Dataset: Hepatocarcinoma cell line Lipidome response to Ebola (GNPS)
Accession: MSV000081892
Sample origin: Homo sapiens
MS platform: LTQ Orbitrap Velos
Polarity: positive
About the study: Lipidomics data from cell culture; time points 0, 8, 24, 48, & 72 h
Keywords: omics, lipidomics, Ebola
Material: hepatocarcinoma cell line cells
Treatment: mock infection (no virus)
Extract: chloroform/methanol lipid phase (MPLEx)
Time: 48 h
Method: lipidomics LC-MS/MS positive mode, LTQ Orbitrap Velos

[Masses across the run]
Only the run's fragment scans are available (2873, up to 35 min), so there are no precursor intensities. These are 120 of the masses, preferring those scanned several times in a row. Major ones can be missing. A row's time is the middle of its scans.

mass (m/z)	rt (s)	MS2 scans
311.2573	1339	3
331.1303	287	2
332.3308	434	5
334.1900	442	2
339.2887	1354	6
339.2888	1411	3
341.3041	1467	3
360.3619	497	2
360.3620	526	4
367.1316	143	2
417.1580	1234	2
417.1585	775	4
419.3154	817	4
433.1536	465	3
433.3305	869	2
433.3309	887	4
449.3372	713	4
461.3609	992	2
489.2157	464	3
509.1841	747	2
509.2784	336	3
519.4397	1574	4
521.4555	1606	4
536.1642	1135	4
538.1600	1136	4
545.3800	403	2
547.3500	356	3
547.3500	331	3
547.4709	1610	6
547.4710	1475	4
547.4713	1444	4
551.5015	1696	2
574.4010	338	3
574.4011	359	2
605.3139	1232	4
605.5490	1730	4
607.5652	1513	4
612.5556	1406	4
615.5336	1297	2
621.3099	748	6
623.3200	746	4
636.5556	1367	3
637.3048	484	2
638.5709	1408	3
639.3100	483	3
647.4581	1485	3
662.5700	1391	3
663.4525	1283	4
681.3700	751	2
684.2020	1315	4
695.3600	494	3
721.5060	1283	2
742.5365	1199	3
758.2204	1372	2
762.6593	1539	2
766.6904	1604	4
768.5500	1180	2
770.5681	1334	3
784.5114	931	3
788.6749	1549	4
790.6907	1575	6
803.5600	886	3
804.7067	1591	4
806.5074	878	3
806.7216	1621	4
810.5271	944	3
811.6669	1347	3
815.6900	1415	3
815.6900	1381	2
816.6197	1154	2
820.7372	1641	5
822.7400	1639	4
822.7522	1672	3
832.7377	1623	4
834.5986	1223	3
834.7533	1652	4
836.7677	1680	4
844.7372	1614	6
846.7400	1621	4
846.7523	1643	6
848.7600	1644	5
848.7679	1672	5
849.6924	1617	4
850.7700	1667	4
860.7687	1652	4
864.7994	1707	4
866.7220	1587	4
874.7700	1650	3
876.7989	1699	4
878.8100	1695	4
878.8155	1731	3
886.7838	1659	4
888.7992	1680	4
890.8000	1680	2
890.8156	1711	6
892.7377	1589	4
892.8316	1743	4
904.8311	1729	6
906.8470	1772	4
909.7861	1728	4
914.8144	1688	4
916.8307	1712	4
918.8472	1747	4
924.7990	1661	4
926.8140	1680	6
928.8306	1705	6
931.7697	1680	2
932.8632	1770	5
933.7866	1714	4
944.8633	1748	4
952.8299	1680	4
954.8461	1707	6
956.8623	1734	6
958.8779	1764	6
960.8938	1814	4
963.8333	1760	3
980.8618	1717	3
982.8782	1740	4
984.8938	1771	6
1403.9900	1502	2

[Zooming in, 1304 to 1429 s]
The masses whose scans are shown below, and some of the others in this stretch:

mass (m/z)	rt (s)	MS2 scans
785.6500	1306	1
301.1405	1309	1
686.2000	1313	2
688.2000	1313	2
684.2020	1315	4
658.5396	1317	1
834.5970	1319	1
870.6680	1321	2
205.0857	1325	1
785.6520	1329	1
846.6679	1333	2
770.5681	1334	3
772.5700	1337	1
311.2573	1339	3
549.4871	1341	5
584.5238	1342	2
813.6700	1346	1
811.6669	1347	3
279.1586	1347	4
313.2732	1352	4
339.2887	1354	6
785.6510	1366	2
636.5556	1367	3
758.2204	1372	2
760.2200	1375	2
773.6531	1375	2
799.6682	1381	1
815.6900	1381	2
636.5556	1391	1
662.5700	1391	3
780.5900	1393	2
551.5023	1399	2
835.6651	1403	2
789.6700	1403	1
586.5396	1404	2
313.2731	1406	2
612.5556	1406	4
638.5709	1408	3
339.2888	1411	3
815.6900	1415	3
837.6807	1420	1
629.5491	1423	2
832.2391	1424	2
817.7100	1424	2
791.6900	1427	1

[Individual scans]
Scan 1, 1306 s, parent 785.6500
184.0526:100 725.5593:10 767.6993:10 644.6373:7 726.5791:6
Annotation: Probably SM 40:2;O2, C45H89N2O6P, as [M+H]+. This scan alone may not settle the call. Confidence 0.74.
Peak formulas, by exact mass: 726.5791: C42H81NO6P+ (C3H9N lost)

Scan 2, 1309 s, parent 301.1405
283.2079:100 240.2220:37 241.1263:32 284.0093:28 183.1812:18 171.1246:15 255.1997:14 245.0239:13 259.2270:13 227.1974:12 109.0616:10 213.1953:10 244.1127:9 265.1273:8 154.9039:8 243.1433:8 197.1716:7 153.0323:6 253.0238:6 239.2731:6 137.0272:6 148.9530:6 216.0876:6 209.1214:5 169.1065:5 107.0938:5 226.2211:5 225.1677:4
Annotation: The ion is C16H22NaO4+. Another ion of the same compound would help confirm this. Much of the strong signal is not assigned to this ion.

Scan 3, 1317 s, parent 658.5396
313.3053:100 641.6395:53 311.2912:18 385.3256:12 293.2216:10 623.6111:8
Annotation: The ion is C41H72NO5+. This scan alone may not settle the call. Much of the strong signal is not assigned to this ion.

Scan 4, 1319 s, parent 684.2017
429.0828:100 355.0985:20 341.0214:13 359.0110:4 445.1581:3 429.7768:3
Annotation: Likely siloxane background ion. This scan alone may not settle the call. Confidence 0.93.

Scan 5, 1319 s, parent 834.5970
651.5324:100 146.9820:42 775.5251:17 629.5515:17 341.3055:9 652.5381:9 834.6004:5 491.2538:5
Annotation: Best ion formula, uncertain: C46H86NNaO8P+. Confidence 0.59. Class: Glycerophospholipids.
Peak formulas, by exact mass: 146.9820: C2H5NaO4P+; 341.3055: C21H41O3+; 491.2538: C25H41NaO6P+; 629.5515: C41H73O4+; 775.5251: C43H77NaO8P+ (C3H9N lost); 834.6004: C46H86NNaO8P+ (precursor)

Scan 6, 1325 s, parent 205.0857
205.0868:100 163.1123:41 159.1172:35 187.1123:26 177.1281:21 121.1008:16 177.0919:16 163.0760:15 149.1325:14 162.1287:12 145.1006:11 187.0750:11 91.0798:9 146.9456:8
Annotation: Best ion formula, uncertain: C12H13O3+. May be an in-source fragment.

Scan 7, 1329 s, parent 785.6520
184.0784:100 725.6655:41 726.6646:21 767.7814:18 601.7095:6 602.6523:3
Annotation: The ion is C45H90N2O6P+. Much of the strong signal is not assigned to this ion.

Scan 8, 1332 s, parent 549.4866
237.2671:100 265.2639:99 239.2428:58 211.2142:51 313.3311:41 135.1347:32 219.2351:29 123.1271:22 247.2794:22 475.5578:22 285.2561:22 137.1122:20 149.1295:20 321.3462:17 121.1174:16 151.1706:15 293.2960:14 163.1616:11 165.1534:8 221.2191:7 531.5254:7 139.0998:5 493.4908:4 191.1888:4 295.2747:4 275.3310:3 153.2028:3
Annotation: Best ion formula, uncertain: C35H65O4+. Much of the strong signal is not assigned to this ion.

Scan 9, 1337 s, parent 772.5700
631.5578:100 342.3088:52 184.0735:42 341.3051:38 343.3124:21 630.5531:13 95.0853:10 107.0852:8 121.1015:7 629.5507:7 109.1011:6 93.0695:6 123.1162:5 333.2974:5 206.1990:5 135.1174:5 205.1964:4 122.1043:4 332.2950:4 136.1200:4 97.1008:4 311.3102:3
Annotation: Small ions: 121.1015 C9H13+, 109.1011 C8H13+, 107.0852 C8H11+, 95.0853 C7H11+, 93.0695 C7H9+.

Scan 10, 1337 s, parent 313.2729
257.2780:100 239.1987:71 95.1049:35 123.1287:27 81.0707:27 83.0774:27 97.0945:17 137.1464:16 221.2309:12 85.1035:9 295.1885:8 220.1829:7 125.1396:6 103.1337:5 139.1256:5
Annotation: Best ion formula, uncertain: C19H37O3+. Much of the strong signal is not assigned to this ion.

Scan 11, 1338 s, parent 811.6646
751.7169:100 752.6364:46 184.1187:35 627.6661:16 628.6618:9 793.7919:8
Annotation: Best ion formula, uncertain: C47H92N2O6P+. This scan alone may not settle the call. Much of the strong signal is not assigned to this ion.

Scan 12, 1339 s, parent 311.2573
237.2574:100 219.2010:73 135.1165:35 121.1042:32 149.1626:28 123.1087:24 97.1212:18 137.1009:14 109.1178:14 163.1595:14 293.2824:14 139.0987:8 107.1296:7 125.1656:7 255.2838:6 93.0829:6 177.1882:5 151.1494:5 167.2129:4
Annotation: The ion is C19H35O3+. Much of the strong signal is not assigned to this ion.

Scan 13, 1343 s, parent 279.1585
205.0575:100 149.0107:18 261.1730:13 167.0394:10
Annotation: The ion is C16H23O4+. This scan alone may not settle the call. Much of the strong signal is not assigned to this ion.

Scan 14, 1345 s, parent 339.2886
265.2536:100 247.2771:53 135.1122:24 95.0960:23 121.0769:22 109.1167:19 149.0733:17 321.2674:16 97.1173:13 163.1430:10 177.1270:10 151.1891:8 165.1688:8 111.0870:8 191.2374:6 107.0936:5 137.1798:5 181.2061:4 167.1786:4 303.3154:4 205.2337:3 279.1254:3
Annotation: C21H39O3+; most likely C21H38O3 as [M+H]+. No structure assigned. Much of the strong signal is not assigned to this ion.

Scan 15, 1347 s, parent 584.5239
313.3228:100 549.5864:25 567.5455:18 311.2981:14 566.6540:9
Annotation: Best ion formula, uncertain: C35H70NO5+. This scan alone may not settle the call. Much of the strong signal is not assigned to this ion.

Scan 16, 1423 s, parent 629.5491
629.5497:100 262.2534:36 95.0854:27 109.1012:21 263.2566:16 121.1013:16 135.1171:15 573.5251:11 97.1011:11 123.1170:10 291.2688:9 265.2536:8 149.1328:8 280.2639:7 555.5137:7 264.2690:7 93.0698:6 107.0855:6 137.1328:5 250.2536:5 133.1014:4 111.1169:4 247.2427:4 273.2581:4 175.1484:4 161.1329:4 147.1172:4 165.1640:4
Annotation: Best ion formula, uncertain: C41H73O4+. Confidence 0.55.
Peak formulas, by exact mass: 93.0698: C7H9+; 95.0854: C7H11+; 97.1011: C7H13+; 107.0855: C8H11+; 109.1012: C8H13+; 111.1169: C8H15+; 121.1013: C9H13+; 123.1170: C9H15+; 133.1014: C10H13+; 135.1171: C10H15+; 137.1328: C10H17+; 147.1172: C11H15+; 149.1328: C11H17+; 161.1329: C12H17+; 165.1640: C12H21+; 175.1484: C13H19+; 247.2427: C18H31+; 265.2536: C18H33O+; 273.2581: C20H33+; 291.2688: C20H35O+; 555.5137: C38H67O2+ (C3H6O2 lost); 573.5251: C38H69O3+ (C3H4O lost); 629.5497: C41H73O4+ (precursor)

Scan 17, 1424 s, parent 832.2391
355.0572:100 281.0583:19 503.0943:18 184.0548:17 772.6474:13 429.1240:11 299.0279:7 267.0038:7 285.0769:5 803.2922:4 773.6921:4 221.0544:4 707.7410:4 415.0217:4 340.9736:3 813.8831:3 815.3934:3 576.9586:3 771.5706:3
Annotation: Likely siloxane background ion. This scan alone may not settle the call. Confidence 0.93.

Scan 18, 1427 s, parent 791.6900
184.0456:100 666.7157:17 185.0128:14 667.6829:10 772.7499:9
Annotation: Best ion formula, uncertain: C45H94N2O6P+. What was isolated is the M+2 isotope of that ion.

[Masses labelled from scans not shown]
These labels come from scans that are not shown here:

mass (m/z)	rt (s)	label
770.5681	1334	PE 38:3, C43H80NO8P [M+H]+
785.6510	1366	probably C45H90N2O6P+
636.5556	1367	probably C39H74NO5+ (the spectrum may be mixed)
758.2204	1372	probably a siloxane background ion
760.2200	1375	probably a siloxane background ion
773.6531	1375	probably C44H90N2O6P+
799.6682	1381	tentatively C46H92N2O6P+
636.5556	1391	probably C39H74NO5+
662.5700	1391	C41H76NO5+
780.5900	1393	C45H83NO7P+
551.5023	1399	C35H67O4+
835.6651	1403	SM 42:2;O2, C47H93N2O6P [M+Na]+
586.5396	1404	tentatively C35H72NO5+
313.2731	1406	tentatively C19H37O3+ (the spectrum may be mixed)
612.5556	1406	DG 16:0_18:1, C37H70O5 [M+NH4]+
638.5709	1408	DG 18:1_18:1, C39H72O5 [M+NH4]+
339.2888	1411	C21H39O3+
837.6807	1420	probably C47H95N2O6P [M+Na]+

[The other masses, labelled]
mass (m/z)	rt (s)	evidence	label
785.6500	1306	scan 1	likely SM 40:2;O2, C45H89N2O6P [M+H]+
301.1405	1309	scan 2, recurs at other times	probably C16H22NaO4+ (the spectrum may be mixed) (perhaps background, or a peak's tail)
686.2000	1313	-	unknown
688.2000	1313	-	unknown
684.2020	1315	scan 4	probably a siloxane background ion
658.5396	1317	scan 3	probably C41H72NO5+ (the spectrum may be mixed)
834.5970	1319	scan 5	tentatively C46H86NNaO8P+
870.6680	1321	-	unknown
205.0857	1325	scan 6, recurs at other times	tentatively C12H13O3+ (perhaps background, or a peak's tail)
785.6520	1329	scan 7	probably C45H90N2O6P+ (the spectrum may be mixed)
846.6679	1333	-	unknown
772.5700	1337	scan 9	unknown
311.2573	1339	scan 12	probably C19H35O3+ (the spectrum may be mixed)
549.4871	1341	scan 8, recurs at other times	tentatively C35H65O4+ (the spectrum may be mixed) (perhaps background, or a peak's tail)
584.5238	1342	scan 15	tentatively C35H70NO5+ (the spectrum may be mixed)
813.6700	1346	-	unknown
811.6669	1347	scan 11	tentatively C47H92N2O6P+ (the spectrum may be mixed)
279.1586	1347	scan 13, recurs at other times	probably C16H23O4+ (the spectrum may be mixed) (perhaps background, or a peak's tail)
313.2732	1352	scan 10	tentatively C19H37O3+ (the spectrum may be mixed)
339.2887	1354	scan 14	probably C21H38O3 [M+H]+ (the spectrum may be mixed)
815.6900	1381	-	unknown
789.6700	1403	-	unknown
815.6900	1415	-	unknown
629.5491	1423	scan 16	tentatively C41H73O4+
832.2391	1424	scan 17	probably a siloxane background ion
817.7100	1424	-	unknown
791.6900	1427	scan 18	perhaps an isotope peak of C45H94N2O6P+